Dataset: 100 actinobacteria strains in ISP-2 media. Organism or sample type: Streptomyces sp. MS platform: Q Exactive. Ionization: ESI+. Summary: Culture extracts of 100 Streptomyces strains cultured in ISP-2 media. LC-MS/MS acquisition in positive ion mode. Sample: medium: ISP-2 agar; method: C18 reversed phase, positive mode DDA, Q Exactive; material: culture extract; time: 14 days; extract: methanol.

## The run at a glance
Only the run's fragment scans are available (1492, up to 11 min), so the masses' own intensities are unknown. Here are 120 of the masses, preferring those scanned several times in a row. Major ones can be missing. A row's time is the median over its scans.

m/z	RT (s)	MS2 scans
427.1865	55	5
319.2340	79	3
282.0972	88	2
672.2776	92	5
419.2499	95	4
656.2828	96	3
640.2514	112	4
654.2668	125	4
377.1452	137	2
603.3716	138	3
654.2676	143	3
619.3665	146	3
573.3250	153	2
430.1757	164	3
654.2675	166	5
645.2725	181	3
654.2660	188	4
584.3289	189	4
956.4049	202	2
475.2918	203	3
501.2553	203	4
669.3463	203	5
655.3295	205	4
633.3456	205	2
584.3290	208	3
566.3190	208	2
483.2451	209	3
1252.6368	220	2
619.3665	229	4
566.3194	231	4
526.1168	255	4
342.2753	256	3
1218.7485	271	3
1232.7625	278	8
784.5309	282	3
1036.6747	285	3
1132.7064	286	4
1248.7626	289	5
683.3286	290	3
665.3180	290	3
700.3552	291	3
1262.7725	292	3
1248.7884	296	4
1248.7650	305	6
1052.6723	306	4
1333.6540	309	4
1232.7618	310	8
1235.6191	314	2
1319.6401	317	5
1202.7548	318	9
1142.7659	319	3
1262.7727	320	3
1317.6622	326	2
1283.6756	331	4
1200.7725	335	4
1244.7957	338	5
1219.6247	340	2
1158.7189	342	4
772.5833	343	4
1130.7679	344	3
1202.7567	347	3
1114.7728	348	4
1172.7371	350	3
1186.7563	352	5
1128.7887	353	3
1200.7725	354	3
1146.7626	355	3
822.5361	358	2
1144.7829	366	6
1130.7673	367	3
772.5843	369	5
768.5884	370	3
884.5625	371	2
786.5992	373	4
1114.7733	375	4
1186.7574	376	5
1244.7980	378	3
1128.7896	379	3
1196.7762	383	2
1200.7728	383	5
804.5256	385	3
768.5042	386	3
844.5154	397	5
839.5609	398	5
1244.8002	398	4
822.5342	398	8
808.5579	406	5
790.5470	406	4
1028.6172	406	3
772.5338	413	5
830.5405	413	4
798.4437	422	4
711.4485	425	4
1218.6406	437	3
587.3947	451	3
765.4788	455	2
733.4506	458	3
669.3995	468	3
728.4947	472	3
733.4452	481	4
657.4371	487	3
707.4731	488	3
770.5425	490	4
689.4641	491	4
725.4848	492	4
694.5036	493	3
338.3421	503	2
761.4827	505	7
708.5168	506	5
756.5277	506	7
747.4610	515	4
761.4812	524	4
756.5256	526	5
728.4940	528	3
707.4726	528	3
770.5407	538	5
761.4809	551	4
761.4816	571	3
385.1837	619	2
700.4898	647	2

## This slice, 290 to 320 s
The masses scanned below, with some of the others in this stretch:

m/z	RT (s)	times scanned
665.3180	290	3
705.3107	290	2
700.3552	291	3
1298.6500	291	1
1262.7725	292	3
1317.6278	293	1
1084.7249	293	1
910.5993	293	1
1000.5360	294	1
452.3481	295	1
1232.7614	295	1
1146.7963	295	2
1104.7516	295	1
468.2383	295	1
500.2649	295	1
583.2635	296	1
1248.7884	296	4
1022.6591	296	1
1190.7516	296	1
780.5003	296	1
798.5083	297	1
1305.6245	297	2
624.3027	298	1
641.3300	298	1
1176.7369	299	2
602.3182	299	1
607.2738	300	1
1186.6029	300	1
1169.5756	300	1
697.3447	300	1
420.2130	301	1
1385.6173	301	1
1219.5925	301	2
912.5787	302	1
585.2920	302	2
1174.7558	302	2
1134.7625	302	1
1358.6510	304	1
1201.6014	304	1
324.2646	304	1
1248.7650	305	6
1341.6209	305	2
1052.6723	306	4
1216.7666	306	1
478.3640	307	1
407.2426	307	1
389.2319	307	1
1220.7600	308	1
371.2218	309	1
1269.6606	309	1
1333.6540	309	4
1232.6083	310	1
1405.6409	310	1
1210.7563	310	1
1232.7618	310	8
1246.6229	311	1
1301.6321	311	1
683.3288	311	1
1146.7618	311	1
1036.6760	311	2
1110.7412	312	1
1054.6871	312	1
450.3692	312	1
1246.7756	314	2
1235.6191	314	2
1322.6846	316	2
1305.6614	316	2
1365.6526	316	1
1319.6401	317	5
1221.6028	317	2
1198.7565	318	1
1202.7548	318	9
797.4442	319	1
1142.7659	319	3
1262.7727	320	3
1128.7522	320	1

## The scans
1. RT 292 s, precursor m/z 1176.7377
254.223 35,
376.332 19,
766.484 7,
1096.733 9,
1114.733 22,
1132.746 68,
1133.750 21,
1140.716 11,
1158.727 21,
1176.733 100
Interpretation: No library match. Formula: undetermined. Neutral losses: H2O to 1158.727, 2 H2O to 1140.716, CO2 to 1132.746.

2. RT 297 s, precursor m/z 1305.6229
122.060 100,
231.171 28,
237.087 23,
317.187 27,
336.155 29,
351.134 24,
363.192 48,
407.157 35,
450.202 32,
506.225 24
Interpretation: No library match. Formula: undetermined. Fragments with one fitting formula: 122.060 C7H8NO+.

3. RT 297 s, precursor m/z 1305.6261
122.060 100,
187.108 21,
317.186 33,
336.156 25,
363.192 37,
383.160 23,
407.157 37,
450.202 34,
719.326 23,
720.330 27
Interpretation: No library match. Formula: undetermined. Fragments with one fitting formula: 122.060 C7H8NO+.

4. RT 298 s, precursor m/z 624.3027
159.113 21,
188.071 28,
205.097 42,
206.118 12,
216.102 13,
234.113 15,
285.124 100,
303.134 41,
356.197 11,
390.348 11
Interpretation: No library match. Formula candidates: C32H42N5O8+, score 0.17. Fragments with one fitting formula: 159.113 C7H15N2O2+.

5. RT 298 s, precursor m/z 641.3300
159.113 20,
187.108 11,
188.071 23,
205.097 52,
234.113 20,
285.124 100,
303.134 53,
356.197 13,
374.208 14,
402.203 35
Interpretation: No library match. Formula candidates: C32H45N6O8+, score 0.16. Fragments with one fitting formula: 159.113 C7H15N2O2+.

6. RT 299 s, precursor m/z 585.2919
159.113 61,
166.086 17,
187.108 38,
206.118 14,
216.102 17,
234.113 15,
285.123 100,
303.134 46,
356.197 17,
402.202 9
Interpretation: Ion C30H41N4O8+, likely [M+H]+ of C30H40N4O8; structure open.
Peaks: 402.202 C21H28N3O5+ | 356.197 C20H26N3O3+ | 303.134 C16H19N2O4+ | 285.123 C16H17N2O3+ | 234.113 C13H16NO3+ | 216.102 C13H14NO2+ | 206.118 C12H16NO2+ | 187.108 C8H15N2O3+ | 166.086 C9H12NO2+ | 159.113 C7H15N2O2+

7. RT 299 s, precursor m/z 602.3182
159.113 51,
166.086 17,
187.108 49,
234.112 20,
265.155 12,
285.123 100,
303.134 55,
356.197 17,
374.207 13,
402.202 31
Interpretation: Appears at about the same time as scan 6, and the two masses fit one molecule, C30H40N4O8, as [M+H]+ there and [M+NH4]+ here. The ion is then C30H44N5O8+.
Peaks: 402.202 C21H28N3O5+ | 374.207 C20H28N3O4+ | 356.197 C20H26N3O3+ | 303.134 C16H19N2O4+ | 285.123 C16H17N2O3+ | 265.155 C14H21N2O3+ | 234.112 C13H16NO3+ | 187.108 C8H15N2O3+ | 166.086 C9H12NO2+ | 159.113 C7H15N2O2+

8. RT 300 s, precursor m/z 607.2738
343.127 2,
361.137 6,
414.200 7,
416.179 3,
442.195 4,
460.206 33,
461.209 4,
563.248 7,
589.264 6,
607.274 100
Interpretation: Elutes with scan 6, and the two masses fit one molecule, C30H40N4O8, as [M+H]+ there and [M+Na]+ here. That would make the ion C30H40N4NaO8+.
Peaks: 607.274 C30H40N4NaO8+ (precursor) | 589.264 C30H38N4NaO7+ (H2O lost) | 563.248 C28H36N4NaO7+ (C2H4O lost) | 460.206 C21H31N3NaO7+ | 442.195 C21H29N3NaO6+ | 416.179 C19H27N3NaO6+ | 414.200 C20H29N3NaO5+ | 361.137 C16H22N2NaO6+ | 343.127 C16H20N2NaO5+

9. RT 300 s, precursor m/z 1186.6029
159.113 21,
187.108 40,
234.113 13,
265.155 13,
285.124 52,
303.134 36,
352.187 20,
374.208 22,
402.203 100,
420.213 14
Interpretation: Comes out with scan 6, and together they fit one molecule, C30H40N4O8, as [M+H]+ there and [2M+NH4]+ here. That would make the ion C60H84N9O16+.
Peaks: 420.213 C21H30N3O6+ | 402.203 C21H28N3O5+ | 374.208 C20H28N3O4+ | 352.187 C17H26N3O5+ | 303.134 C16H19N2O4+ | 285.124 C16H17N2O3+ | 265.155 C14H21N2O3+ | 234.113 C13H16NO3+ | 187.108 C8H15N2O3+ | 159.113 C7H15N2O2+

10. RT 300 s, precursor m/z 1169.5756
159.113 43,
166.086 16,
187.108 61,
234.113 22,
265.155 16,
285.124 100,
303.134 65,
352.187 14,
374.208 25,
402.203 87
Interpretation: Elutes with scan 6, and the two masses fit one molecule, C30H40N4O8, as [M+H]+ there and [2M+H]+ here. So this ion is probably C60H81N8O16+.
Peaks: 402.203 C21H28N3O5+ | 374.208 C20H28N3O4+ | 352.187 C17H26N3O5+ | 303.134 C16H19N2O4+ | 285.124 C16H17N2O3+ | 265.155 C14H21N2O3+ | 234.113 C13H16NO3+ | 187.108 C8H15N2O3+ | 166.086 C9H12NO2+ | 159.113 C7H15N2O2+

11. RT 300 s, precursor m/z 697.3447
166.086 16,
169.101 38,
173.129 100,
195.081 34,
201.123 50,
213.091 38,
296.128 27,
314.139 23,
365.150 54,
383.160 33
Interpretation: Ion formula probably C37H45N8O6+. Another ion of the same compound would help confirm this.
Peaks: 383.160 C21H23N2O5+ | 365.150 C21H21N2O4+ | 314.139 C18H20NO4+ | 296.128 C18H18NO3+ | 213.091 C14H13O2+ | 201.123 C9H17N2O3+ | 195.081 C14H11O+ | 173.129 C8H17N2O2+ | 169.101 C13H13+ | 166.086 C9H12NO2+

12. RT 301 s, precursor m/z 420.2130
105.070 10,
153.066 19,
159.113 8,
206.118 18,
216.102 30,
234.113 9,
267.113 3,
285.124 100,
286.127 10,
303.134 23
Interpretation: Ion C21H30N3O6+, likely [M+H]+ of C21H29N3O6; structure open.
Peaks: 303.134 C16H19N2O4+ | 285.124 C16H17N2O3+ | 234.113 C13H16NO3+ | 216.102 C13H14NO2+ | 206.118 C12H16NO2+ | 159.113 C7H15N2O2+ | 153.066 C7H9N2O2+ | 105.070 C8H9+

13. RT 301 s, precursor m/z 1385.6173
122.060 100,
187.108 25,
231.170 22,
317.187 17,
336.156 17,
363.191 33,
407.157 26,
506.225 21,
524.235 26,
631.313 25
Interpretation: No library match. Formula: undetermined. Fragments with one fitting formula: 122.060 C7H8NO+.

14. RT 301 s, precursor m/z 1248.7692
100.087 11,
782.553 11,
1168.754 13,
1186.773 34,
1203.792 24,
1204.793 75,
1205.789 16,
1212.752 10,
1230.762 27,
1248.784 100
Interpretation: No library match. Formula: undetermined. Fragments with one fitting formula: 100.087 C4H10N3+.

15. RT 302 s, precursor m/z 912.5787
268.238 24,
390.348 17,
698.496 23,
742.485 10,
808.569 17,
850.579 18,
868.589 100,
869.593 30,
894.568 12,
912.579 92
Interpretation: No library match. Formula: undetermined. Neutral losses: H2O to 894.568, CO2 to 868.589.

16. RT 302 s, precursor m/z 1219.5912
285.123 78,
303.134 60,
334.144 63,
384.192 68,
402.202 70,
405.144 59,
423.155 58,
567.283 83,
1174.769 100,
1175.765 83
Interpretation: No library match. Formula: undetermined.

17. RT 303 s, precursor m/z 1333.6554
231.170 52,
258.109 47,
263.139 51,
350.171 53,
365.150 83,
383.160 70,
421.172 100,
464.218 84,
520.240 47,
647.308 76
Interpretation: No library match. Formula: undetermined.

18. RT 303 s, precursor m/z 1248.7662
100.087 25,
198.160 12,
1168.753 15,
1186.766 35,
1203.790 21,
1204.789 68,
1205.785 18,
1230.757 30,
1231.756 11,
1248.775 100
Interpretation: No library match. Formula: undetermined. Neutral losses: H2O to 1230.757. Fragments with one fitting formula: 100.087 C4H10N3+.

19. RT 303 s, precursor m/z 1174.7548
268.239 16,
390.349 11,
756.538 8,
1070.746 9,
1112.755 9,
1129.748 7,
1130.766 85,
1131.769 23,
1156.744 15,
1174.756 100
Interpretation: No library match. Formula: undetermined. Neutral losses: H2O to 1156.744, CO2 to 1130.766.

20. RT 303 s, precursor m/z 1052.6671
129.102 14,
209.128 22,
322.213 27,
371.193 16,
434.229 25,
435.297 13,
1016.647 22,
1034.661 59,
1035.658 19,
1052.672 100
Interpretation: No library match. Formula: undetermined. Neutral losses: 2 H2O to 1016.647. Fragments with one fitting formula: 129.102 C6H13N2O+.

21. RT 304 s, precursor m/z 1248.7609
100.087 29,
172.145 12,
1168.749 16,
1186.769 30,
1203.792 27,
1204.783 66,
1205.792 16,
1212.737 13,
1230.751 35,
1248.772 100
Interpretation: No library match. Formula: undetermined. Neutral losses: H2O to 1230.751. Fragments with one fitting formula: 172.145 C8H18N3O+, 100.087 C4H10N3+.

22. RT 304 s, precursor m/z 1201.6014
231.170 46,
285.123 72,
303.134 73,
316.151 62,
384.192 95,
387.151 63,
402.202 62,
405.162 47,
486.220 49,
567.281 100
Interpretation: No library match. Formula: undetermined.

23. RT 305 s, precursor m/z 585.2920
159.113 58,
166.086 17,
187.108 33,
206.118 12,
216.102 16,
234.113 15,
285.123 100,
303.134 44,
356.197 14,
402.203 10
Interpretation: Ion C30H41N4O8+, likely [M+H]+ of C30H40N4O8; structure open. Likely class: Carboxylic acids and derivatives.
Peaks: 402.203 C21H28N3O5+ | 356.197 C20H26N3O3+ | 303.134 C16H19N2O4+ | 285.123 C16H17N2O3+ | 234.113 C13H16NO3+ | 216.102 C13H14NO2+ | 206.118 C12H16NO2+ | 187.108 C8H15N2O3+ | 166.086 C9H12NO2+ | 159.113 C7H15N2O2+

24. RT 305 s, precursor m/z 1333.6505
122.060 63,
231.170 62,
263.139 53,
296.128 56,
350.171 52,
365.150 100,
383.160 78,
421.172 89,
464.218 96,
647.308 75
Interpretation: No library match. Formula: undetermined. Fragments with one fitting formula: 122.060 C7H8NO+.

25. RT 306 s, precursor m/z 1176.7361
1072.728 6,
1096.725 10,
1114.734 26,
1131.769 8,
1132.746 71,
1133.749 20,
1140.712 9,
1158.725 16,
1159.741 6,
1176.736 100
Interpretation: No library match. Formula: undetermined. Neutral losses: H2O to 1158.725, CO2 to 1132.746.

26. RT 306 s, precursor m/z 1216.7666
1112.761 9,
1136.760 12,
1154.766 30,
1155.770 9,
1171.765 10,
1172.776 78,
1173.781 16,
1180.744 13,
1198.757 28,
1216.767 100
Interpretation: Ion C62H110N3O20+, likely [M+H]+ of C62H109N3O20; structure open.
Structure candidates for C62H109N3O20 [M+H]+, most likely first: Malolactomycin C, CNC(=N)NCCCCCC=C(C)CC(C)C1OC(=O)C(C)C(O)C(C)=CCC(O)C(C)C(O)CC(O)C(C)C(O)CCC(C)C(O)CC2(O)OC(CC(OC(=O)CC(=O)O)CC(O)CC(O)CC(O)C(C)C(O)C=CC=CC1C)CC(O)C2O: 0.46 | CNC(=N)NCCCCCC=C(C)CC(C)C1OC(=O)C(C)C(O)C(C)=CCC(O)C(C)C(O)CC(O)C(C)C(O)CCC(C)C(O)CC2(O)OC(CC(O)CC(OC(=O)CC(=O)O)CC(O)CC(O)C(C)C(O)C=CC=CC1C)CC(O)C2O (in silico): 0.04 | none of these: 0.50
Peaks: 1216.767 C62H110N3O20+ (precursor) | 1198.757 C62H108N3O19+ (H2O lost) | 1180.744 C62H106N3O18+ (2 H2O lost) | 1172.776 C61H110N3O18+ (CO2 lost) | 1154.766 C61H108N3O17+ (CH2O3 lost) | 1136.760 C61H106N3O16+ (CH4O4 lost) | 1112.761 C61H108O17+•

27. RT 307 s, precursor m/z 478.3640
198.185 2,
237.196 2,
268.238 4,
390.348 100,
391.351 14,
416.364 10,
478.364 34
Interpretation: Ion formula probably C27H48N3O4+.
Peaks: 478.364 C27H48N3O4+ (precursor) | 416.364 C26H46N3O+ (CH2O3 lost) | 390.348 C24H44N3O+ (C3H4O3 lost) | 268.238 C15H30N3O+

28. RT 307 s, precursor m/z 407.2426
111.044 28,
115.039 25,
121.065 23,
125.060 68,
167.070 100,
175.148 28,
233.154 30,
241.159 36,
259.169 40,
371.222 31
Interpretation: Ion C23H35O6+, likely [M+H]+ of C23H34O6; structure open.
Peaks: 371.222 C23H31O4+ (2 H2O lost) | 259.169 C17H23O2+ | 241.159 C17H21O+ | 233.154 C15H21O2+ | 175.148 C13H19+ | 167.070 C9H11O3+ | 125.060 C7H9O2+ | 121.065 C8H9O+ | 115.039 C5H7O3+ | 111.044 C6H7O2+

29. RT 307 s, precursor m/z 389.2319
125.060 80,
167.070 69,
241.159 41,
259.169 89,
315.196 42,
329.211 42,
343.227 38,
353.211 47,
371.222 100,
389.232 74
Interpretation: Elutes with scan 28, and together they fit one molecule, C23H34O6, as [M+H]+ there and [M+H-H2O]+ here. The ion is then C23H33O5+.
Peaks: 389.232 C23H33O5+ (precursor) | 371.222 C23H31O4+ (H2O lost) | 353.211 C23H29O3+ (2 H2O lost) | 343.227 C22H31O3+ (CH2O2 lost) | 329.211 C21H29O3+ (C2H4O2 lost) | 315.196 C20H27O3+ (C3H6O2 lost) | 259.169 C17H23O2+ | 241.159 C17H21O+ | 167.070 C9H11O3+ | 125.060 C7H9O2+

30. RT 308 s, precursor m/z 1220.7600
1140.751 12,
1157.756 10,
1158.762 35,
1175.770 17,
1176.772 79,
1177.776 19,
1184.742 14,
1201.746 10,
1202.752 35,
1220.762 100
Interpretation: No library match. Formula: undetermined. Neutral losses: H2O to 1202.752, CO2 to 1176.772.

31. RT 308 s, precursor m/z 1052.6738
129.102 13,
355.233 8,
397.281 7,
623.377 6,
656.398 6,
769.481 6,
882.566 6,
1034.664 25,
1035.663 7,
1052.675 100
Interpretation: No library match. Formula: undetermined. Neutral losses: H2O to 1034.664. Fragments with one fitting formula: 129.102 C6H13N2O+.

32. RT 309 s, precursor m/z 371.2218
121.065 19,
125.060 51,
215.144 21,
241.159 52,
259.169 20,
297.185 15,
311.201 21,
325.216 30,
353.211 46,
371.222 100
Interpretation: Elutes with scan 28, and together they fit one molecule, C23H34O6, as [M+H]+ there and [M+H-2H2O]+ here. The ion is then C23H31O4+.
Peaks: 371.222 C23H31O4+ (precursor) | 353.211 C23H29O3+ (H2O lost) | 325.216 C22H29O2+ (CH2O2 lost) | 311.201 C21H27O2+ (C2H4O2 lost) | 297.185 C20H25O2+ (C3H6O2 lost) | 259.169 C17H23O2+ | 241.159 C17H21O+ | 215.144 C15H19O+ | 125.060 C7H9O2+ | 121.065 C8H9O+

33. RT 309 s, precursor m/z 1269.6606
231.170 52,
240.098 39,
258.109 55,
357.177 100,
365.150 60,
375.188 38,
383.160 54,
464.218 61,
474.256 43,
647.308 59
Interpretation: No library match. Formula: undetermined.

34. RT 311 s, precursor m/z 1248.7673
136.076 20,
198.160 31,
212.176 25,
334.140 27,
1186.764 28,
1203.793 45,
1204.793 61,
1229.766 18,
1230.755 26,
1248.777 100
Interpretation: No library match. Formula: undetermined. Neutral losses: H2O to 1230.755. Fragments with one fitting formula: 136.076 C8H10NO+.

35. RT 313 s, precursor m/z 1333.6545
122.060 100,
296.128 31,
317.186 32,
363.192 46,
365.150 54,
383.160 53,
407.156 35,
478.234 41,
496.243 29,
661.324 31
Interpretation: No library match. Formula: undetermined. Fragments with one fitting formula: 122.060 C7H8NO+.

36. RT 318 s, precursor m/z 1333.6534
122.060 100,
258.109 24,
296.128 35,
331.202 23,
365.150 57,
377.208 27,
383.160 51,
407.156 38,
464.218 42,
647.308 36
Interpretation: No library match. Formula: undetermined. Fragments with one fitting formula: 122.060 C7H8NO+.

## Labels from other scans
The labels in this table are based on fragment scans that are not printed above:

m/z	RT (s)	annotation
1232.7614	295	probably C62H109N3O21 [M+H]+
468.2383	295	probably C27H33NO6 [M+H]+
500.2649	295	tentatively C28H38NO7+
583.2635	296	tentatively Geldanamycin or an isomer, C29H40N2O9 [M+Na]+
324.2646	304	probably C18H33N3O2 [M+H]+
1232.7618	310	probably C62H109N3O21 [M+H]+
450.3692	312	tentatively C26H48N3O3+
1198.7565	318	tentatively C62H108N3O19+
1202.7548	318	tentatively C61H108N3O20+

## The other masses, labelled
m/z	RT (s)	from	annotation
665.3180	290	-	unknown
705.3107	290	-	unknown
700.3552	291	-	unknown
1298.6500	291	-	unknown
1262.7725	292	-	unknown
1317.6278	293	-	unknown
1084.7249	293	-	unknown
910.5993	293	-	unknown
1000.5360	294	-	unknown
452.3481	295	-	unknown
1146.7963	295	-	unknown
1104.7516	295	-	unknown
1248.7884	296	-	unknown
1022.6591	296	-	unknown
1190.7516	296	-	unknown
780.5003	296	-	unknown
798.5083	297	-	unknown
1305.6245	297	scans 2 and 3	unknown
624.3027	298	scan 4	unknown
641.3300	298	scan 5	unknown
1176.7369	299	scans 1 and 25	unknown
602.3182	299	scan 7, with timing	probably [M+NH4]+ of the molecule that gives 585.2920 (C30H40N4O8)
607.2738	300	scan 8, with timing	probably [M+Na]+ of the molecule that gives 585.2920 (C30H40N4O8)
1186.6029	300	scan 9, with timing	probably [2M+NH4]+ of the molecule that gives 585.2920 (C30H40N4O8)
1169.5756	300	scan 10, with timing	probably [2M+H]+ of the molecule that gives 585.2920 (C30H40N4O8)
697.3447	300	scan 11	tentatively C37H45N8O6+
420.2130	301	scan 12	probably C21H29N3O6 [M+H]+
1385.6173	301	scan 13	unknown
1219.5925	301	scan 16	unknown
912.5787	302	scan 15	unknown
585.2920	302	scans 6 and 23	probably C30H40N4O8 [M+H]+
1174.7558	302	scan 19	unknown
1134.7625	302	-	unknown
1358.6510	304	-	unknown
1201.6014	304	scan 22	unknown
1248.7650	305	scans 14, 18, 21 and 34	unknown
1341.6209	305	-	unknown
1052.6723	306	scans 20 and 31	unknown
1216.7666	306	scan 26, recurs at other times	probably C62H109N3O20 [M+H]+ (perhaps background, or a peak's tail)
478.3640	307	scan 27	tentatively C27H48N3O4+
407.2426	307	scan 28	probably C23H34O6 [M+H]+
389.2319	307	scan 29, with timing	probably [M+H-H2O]+ of the molecule that gives 407.2426 (C23H34O6)
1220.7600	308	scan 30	unknown
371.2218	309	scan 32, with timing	probably [M+H-2H2O]+ of the molecule that gives 407.2426 (C23H34O6)
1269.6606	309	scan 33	unknown
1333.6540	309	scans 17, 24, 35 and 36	unknown
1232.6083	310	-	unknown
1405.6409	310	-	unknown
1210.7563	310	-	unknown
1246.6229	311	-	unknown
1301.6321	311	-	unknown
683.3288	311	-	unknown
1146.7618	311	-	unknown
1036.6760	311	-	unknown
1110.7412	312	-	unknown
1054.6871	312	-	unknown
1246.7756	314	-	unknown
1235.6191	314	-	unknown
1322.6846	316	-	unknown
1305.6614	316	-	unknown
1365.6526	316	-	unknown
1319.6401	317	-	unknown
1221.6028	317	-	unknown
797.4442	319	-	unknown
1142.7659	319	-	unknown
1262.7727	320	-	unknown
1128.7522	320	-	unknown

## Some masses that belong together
- At 302 s, 5 masses probably come from one molecule, C30H40N4O8: 585.2920 [M+H]+, 607.2738 [M+Na]+, 602.3182 [M+NH4]+, 1169.5756 [2M+H]+ and 1186.6029 [2M+NH4]+.
- At 307 s, 3 masses probably come from one molecule, C23H34O6: 407.2426 [M+H]+, 389.2319 [M+H-H2O]+ and 371.2218 [M+H-2H2O]+.